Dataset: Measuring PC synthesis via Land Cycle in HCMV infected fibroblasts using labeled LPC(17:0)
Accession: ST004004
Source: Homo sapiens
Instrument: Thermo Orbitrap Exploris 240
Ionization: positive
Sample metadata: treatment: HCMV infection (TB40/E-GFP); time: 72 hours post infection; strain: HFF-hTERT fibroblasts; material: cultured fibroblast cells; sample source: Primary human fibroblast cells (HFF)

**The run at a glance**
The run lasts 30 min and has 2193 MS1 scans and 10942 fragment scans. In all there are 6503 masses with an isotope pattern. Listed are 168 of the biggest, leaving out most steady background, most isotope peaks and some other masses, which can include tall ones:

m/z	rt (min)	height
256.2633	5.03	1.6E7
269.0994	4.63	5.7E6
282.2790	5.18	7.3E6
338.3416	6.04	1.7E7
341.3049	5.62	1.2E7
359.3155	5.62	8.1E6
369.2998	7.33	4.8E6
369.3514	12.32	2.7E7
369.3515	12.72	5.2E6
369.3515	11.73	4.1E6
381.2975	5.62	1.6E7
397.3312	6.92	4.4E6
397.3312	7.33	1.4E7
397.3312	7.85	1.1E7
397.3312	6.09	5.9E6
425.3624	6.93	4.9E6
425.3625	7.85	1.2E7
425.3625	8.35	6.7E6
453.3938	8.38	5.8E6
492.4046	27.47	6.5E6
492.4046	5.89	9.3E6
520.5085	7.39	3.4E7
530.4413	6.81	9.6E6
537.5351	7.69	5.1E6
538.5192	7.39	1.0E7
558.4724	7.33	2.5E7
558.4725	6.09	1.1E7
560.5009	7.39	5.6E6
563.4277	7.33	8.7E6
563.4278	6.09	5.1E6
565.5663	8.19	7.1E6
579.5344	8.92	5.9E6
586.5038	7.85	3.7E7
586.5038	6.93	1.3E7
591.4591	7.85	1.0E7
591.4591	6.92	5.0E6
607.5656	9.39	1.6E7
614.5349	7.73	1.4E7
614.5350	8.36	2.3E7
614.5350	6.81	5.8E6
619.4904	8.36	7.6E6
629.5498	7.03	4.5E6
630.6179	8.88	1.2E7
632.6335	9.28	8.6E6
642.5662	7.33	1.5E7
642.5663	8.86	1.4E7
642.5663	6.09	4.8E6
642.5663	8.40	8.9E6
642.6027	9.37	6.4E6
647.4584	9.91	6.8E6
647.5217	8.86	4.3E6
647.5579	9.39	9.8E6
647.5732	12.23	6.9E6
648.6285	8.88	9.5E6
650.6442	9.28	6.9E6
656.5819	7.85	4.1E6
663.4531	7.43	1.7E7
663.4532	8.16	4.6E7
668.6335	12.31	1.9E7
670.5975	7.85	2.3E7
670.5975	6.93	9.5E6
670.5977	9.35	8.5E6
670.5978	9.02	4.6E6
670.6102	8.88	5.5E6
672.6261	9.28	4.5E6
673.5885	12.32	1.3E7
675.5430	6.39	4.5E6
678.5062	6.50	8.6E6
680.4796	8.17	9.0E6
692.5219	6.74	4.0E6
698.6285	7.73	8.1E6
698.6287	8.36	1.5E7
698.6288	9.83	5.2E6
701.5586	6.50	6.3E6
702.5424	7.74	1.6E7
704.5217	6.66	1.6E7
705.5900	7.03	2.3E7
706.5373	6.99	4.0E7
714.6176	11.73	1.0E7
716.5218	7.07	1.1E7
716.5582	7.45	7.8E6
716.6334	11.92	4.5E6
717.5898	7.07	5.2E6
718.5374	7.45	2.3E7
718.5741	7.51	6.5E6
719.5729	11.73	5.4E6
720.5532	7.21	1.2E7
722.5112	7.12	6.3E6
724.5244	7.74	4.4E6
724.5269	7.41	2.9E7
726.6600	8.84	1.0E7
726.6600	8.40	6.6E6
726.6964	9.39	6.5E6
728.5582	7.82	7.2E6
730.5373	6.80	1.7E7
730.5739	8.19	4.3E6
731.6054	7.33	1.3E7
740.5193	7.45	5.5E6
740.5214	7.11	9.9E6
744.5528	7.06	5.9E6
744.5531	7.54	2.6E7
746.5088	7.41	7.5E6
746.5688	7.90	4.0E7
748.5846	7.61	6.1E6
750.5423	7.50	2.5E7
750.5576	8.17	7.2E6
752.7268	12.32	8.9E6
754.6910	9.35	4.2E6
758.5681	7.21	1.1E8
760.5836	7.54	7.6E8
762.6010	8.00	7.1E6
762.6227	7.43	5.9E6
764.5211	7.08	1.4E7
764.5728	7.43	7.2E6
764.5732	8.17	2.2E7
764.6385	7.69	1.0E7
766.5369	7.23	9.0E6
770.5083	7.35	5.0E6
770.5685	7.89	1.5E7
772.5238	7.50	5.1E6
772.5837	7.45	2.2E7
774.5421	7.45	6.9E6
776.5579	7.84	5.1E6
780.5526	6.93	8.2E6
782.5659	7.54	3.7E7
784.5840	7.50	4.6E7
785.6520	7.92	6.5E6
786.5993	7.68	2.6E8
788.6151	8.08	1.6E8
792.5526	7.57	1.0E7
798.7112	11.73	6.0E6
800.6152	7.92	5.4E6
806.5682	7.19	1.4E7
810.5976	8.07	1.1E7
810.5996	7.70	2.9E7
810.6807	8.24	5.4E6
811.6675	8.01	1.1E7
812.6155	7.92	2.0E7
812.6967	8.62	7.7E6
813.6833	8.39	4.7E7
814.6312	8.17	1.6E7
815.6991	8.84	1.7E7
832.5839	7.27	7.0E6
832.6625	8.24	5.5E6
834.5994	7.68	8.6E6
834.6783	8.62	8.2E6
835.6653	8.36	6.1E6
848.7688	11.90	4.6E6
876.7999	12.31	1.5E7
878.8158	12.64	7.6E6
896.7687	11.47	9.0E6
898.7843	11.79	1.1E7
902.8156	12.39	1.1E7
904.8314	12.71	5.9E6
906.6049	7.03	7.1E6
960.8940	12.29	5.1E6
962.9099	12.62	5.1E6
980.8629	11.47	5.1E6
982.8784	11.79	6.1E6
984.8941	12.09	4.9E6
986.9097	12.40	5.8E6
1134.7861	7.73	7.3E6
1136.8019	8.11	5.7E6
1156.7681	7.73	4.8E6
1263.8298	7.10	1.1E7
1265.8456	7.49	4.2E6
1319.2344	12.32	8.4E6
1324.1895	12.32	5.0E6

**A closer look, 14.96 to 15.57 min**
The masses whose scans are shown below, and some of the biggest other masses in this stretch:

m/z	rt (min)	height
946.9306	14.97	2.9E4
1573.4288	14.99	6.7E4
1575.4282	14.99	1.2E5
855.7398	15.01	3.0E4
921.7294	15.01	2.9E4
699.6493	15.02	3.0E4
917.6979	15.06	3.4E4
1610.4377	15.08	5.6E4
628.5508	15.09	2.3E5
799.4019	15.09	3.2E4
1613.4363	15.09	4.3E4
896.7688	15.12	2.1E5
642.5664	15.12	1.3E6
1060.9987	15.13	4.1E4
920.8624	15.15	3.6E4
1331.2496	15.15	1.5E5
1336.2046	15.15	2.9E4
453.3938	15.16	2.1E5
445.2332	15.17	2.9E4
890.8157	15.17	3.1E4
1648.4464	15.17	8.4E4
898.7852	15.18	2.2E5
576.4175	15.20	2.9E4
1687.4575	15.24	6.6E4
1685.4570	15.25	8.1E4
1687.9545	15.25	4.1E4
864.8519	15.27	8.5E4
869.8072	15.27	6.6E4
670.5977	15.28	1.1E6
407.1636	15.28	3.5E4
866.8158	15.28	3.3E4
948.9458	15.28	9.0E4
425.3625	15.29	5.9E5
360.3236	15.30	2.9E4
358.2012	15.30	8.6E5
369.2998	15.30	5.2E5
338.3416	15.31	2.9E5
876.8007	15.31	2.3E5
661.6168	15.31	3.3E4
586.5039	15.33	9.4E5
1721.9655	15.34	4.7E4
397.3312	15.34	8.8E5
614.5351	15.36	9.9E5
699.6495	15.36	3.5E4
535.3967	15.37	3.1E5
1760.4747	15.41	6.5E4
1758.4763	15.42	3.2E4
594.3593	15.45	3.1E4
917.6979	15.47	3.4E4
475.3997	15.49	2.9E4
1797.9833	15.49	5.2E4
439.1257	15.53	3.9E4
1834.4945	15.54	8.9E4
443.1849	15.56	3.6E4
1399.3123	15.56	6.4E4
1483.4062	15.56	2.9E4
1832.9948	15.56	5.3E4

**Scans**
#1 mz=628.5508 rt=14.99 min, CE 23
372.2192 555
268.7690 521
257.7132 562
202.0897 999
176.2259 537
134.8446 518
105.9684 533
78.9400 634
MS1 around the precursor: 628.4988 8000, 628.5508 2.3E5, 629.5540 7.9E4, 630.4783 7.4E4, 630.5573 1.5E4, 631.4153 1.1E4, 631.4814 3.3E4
Likely inorganic or metal-containing ion. (p = 0.65)

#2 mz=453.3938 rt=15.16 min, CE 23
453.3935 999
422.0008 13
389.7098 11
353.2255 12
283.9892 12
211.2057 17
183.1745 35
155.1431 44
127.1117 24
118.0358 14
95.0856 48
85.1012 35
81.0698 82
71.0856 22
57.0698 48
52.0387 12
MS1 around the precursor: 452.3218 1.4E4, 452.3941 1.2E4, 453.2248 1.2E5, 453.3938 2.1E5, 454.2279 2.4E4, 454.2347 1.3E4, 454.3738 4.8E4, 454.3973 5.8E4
Composition C28H53O4+; not identified further. Possibly formed in the source. (p = 0.94).
Annotated peaks: 57.0698 C4H9+; 71.0856 C5H11+; 81.0698 C6H9+; 85.1012 C6H13+; 95.0856 C7H11+; 127.1117 C8H15O+; 155.1431 C10H19O+; 183.1745 C12H23O+; 211.2057 C14H27O+; 453.3935 C28H53O4+ (precursor)

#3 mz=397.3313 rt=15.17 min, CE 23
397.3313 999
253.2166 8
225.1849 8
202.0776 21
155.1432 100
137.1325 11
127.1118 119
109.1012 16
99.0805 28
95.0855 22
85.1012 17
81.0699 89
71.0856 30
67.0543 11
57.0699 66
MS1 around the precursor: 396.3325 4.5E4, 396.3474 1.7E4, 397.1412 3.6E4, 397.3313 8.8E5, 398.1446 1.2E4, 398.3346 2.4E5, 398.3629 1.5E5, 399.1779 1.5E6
Composition C24H45O4+; not identified further. Possibly formed in the source. (p = 0.99).
Annotated peaks: 57.0699 C4H9+; 67.0543 C5H7+; 71.0856 C5H11+; 81.0699 C6H9+; 85.1012 C6H13+; 95.0855 C7H11+; 99.0805 C6H11O+; 109.1012 C8H13+; 127.1118 C8H15O+; 137.1325 C10H17+; 155.1432 C10H19O+; 225.1849 C14H25O2+; 253.2166 C16H29O2+; 397.3313 C24H45O4+ (precursor)

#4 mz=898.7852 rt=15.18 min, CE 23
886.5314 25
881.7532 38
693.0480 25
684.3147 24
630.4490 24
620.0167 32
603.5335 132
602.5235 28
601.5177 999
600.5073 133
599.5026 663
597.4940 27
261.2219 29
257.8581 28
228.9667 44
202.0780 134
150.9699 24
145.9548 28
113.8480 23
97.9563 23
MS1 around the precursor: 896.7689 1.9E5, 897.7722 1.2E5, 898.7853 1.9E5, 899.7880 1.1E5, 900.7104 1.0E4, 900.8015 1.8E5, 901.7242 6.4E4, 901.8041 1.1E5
Level 3: TG 54:5 | C57H100O6 | [M+NH4]+. Sum composition; the individual chains are not resolved.
Annotated peaks: 202.0780 C16H10+•; 599.5026 C39H67O4+; 601.5177 C39H69O4+; 603.5335 C39H71O4+

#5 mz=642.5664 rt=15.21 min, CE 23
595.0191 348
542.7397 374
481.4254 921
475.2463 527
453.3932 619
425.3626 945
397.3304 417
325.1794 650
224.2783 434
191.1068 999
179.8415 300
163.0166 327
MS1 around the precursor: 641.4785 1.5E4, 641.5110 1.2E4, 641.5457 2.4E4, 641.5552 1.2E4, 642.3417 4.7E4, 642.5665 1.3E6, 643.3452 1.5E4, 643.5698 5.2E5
Best ion formula, uncertain: C38H76NO6+.
Annotated peaks: 191.1068 C12H15O2+; 397.3304 C24H45O4+; 425.3626 C26H49O4+; 453.3932 C28H53O4+; 481.4254 C30H57O4+

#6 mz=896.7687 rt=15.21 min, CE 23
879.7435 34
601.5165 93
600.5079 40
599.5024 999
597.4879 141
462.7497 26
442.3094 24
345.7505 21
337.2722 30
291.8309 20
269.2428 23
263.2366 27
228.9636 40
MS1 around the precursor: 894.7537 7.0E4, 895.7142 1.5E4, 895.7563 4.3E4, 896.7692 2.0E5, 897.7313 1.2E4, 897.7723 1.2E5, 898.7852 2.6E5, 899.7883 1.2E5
[M+NH4]+ of TG 54:6, C57H98O6 (rule-based lipid annotation). Sum composition; the individual chains are not resolved.
Annotated peaks: 597.4879 C39H65O4+; 599.5024 C39H67O4+

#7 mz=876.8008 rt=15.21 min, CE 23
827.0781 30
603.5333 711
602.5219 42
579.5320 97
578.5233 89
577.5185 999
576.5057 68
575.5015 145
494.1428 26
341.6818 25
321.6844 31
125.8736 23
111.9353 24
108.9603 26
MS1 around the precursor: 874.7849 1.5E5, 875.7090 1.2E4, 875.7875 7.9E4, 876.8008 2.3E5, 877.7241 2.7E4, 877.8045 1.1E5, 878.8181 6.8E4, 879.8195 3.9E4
Level 3: TG 52:2 | C55H102O6 | [M+NH4]+. Sum composition; the individual chains are not resolved.
Annotated peaks: 575.5015 C37H67O4+; 577.5185 C37H69O4+; 603.5333 C39H71O4+

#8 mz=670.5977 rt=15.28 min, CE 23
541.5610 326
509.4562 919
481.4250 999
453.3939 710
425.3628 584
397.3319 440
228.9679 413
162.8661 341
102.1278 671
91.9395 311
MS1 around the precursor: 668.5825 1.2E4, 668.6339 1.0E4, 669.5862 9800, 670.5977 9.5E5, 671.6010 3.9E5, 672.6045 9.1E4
Composition C40H80NO6+; not identified further. (p = 0.99). Class: Glycerolipids.
Annotated peaks: 397.3319 C24H45O4+; 425.3628 C26H49O4+; 453.3939 C28H53O4+; 481.4250 C30H57O4+; 509.4562 C32H61O4+

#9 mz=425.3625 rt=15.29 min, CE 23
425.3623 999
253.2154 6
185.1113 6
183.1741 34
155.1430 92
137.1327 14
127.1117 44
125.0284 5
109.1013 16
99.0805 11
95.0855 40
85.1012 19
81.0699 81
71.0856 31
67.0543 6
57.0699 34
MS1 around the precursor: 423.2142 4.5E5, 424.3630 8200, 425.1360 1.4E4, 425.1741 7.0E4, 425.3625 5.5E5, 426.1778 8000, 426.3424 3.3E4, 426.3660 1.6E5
Composition C26H49O4+; not identified further. Possibly formed in the source. (p = 1.00).
Annotated peaks: 57.0699 C4H9+; 67.0543 C5H7+; 71.0856 C5H11+; 81.0699 C6H9+; 85.1012 C6H13+; 95.0855 C7H11+; 99.0805 C6H11O+; 109.1013 C8H13+; 127.1117 C8H15O+; 137.1327 C10H17+; 155.1430 C10H19O+; 183.1741 C12H23O+; 253.2154 C16H29O2+; 425.3623 C26H49O4+ (precursor)

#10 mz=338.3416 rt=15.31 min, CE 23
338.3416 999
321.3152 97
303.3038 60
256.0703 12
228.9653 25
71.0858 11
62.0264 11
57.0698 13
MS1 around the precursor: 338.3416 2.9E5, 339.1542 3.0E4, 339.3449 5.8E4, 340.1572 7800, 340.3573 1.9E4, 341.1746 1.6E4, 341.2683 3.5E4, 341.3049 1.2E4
Composition C22H44NO+; not identified further. (p = 0.99).
Annotated peaks: 57.0698 C4H9+; 71.0858 C5H11+; 303.3038 C22H39+; 321.3152 C22H41O+; 338.3416 C22H44NO+ (precursor)

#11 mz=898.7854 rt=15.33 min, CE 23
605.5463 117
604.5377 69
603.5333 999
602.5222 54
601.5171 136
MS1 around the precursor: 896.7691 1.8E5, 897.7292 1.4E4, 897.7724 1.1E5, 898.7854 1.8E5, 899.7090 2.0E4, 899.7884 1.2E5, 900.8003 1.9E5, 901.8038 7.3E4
Likely formula C57H100O6 ([M+NH4]+, ion C57H104NO6+). (p = 1.00).
Annotated peaks: 601.5171 C39H69O4+; 603.5333 C39H71O4+

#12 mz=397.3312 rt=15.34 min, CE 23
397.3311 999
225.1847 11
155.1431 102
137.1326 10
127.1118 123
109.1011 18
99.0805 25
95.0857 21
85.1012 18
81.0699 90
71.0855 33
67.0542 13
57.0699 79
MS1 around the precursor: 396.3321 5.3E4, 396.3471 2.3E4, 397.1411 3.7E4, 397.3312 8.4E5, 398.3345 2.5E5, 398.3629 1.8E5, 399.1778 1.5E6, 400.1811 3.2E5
Composition C24H45O4+; not identified further. Possibly formed in the source. (p = 0.99).
Annotated peaks: 57.0699 C4H9+; 67.0542 C5H7+; 71.0855 C5H11+; 81.0699 C6H9+; 85.1012 C6H13+; 95.0857 C7H11+; 99.0805 C6H11O+; 109.1011 C8H13+; 127.1118 C8H15O+; 137.1326 C10H17+; 155.1431 C10H19O+; 225.1847 C14H25O2+; 397.3311 C24H45O4+ (precursor)

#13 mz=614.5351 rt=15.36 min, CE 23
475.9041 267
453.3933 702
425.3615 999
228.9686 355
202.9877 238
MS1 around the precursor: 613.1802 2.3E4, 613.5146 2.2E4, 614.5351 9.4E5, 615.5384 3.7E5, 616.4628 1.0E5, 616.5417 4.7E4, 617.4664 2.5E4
Likely formula C36H68O6 ([M+NH4]+, ion C36H72NO6+). (p = 0.93). Class: Glycerolipids.
Annotated peaks: 425.3615 C26H49O4+; 453.3933 C28H53O4+

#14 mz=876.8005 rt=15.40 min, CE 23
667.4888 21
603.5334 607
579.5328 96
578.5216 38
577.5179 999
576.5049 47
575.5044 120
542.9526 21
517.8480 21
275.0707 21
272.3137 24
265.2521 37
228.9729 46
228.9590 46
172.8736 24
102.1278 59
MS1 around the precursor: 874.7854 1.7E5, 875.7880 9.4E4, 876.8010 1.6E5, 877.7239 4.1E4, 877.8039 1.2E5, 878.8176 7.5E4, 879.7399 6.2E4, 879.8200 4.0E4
[M+NH4]+ of TG 52:2, C55H102O6 (rule-based lipid annotation).
Annotated peaks: 102.1278 C6H16N+; 575.5044 C37H67O4+; 577.5179 C37H69O4+; 579.5328 C37H71O4+; 603.5334 C39H71O4+

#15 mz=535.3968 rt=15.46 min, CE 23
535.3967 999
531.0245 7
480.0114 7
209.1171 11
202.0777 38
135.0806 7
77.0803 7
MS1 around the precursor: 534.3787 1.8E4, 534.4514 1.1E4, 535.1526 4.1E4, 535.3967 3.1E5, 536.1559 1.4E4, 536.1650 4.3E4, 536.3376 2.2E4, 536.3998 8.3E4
Best ion formula, uncertain: C30H56NaO6+. This ion alone may not settle the call.

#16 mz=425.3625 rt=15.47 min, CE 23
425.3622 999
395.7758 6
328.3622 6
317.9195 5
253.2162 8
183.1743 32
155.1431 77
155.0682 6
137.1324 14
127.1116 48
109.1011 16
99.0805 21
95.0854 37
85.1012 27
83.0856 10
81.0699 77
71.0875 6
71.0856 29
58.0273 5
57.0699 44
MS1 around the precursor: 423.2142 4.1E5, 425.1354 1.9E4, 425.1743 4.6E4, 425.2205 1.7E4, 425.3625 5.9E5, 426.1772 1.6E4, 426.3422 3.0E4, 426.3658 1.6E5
Composition C26H49O4+; not identified further. Possibly formed in the source. (p = 1.00).
Annotated peaks: 57.0699 C4H9+; 71.0856 C5H11+; 81.0699 C6H9+; 83.0856 C6H11+; 85.1012 C6H13+; 95.0854 C7H11+; 99.0805 C6H11O+; 109.1011 C8H13+; 127.1116 C8H15O+; 137.1324 C10H17+; 155.1431 C10H19O+; 183.1743 C12H23O+; 253.2162 C16H29O2+; 425.3622 C26H49O4+ (precursor)

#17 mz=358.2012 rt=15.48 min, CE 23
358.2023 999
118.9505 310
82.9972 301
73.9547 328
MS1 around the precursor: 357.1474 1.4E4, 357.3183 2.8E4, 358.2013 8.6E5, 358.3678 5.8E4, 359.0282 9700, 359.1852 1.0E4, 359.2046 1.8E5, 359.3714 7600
Best ion formula, uncertain: C21H28NO4+. A better scan would help confirm this.

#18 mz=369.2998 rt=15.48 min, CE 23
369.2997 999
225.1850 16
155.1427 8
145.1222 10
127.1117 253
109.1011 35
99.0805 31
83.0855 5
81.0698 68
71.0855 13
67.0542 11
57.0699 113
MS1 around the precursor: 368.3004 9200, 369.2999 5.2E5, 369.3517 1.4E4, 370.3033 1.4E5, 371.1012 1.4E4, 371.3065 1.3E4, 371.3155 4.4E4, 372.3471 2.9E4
Composition C22H41O4+; not identified further. (p = 1.00). Class: Fatty Acyls. Possibly formed in the source.
Annotated peaks: 57.0699 C4H9+; 67.0542 C5H7+; 71.0855 C5H11+; 81.0698 C6H9+; 99.0805 C6H11O+; 109.1011 C8H13+; 127.1117 C8H15O+; 225.1850 C14H25O2+; 369.2997 C22H41O4+ (precursor)

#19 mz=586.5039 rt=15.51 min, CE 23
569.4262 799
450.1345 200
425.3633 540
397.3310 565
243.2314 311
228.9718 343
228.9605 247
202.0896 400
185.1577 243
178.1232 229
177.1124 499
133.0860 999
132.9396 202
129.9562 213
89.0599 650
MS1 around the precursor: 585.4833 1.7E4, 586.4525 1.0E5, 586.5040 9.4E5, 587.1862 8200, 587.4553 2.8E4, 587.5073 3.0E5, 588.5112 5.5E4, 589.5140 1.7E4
Composition C34H68NO6+; not identified further. (p = 1.00). Class: Glycerolipids.
Annotated peaks: 178.1232 C11H16NO+; 243.2314 C15H31O2+; 397.3310 C24H45O4+; 425.3633 C26H49O4+

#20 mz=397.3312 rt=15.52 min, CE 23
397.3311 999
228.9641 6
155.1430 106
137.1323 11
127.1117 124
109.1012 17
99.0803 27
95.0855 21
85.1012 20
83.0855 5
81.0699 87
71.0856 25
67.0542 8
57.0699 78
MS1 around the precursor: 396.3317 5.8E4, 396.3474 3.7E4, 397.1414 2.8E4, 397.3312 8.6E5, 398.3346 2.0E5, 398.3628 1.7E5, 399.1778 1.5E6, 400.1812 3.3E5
Composition C24H45O4+; not identified further. (p = 0.99). Class: Fatty Acyls. Possibly formed in the source.
Annotated peaks: 57.0699 C4H9+; 67.0542 C5H7+; 71.0856 C5H11+; 81.0699 C6H9+; 83.0855 C6H11+; 85.1012 C6H13+; 95.0855 C7H11+; 99.0803 C6H11O+; 109.1012 C8H13+; 127.1117 C8H15O+; 137.1323 C10H17+; 155.1430 C10H19O+; 397.3311 C24H45O4+ (precursor)

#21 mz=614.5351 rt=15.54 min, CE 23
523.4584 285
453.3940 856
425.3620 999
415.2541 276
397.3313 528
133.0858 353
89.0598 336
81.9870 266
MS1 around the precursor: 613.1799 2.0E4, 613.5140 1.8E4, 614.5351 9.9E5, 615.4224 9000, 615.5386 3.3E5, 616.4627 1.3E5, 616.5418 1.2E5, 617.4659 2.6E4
Composition C36H72NO6+; not identified further. (p = 1.00).
Annotated peaks: 397.3313 C24H45O4+; 425.3620 C26H49O4+; 453.3940 C28H53O4+

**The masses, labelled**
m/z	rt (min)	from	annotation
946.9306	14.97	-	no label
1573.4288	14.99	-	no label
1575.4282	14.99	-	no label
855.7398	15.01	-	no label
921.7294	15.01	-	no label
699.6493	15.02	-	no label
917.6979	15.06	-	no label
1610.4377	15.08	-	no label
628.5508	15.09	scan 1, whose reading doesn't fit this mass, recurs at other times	no label (perhaps background, or a peak's tail)
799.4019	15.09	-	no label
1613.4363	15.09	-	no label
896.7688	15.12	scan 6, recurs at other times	TG 54:6, C57H98O6 [M+NH4]+ (perhaps background, or a peak's tail)
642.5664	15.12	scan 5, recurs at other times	tentatively C38H76NO6+ (perhaps background, or a peak's tail)
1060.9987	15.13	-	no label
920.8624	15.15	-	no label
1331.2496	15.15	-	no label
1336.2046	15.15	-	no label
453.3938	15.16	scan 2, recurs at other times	C28H53O4+ (perhaps background, or a peak's tail)
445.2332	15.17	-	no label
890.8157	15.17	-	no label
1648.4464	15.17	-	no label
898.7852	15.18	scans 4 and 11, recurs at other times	TG 54:5, C57H100O6 [M+NH4]+ (perhaps background, or a peak's tail)
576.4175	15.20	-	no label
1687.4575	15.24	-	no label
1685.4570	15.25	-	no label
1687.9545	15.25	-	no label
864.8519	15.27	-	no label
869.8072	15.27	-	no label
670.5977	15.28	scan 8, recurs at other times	C40H80NO6+ (perhaps background, or a peak's tail)
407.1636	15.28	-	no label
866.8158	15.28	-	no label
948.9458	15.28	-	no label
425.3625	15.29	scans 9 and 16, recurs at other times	C26H49O4+ (perhaps background, or a peak's tail)
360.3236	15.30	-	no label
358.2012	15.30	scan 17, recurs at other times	tentatively C21H28NO4+ (perhaps background, or a peak's tail)
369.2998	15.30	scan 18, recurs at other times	C22H41O4+ (perhaps background, or a peak's tail)
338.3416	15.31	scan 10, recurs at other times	C22H44NO+ (perhaps background, or a peak's tail)
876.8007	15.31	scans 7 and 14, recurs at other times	TG 52:2, C55H102O6 [M+NH4]+ (perhaps background, or a peak's tail)
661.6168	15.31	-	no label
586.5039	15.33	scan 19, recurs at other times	C34H68NO6+ (perhaps background, or a peak's tail)
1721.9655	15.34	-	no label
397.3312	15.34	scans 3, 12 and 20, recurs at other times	C24H45O4+ (perhaps background, or a peak's tail)
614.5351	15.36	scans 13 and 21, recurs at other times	probably C36H68O6 [M+NH4]+ (perhaps background, or a peak's tail)
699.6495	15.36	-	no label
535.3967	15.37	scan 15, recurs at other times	tentatively C30H56NaO6+ (perhaps background, or a peak's tail)
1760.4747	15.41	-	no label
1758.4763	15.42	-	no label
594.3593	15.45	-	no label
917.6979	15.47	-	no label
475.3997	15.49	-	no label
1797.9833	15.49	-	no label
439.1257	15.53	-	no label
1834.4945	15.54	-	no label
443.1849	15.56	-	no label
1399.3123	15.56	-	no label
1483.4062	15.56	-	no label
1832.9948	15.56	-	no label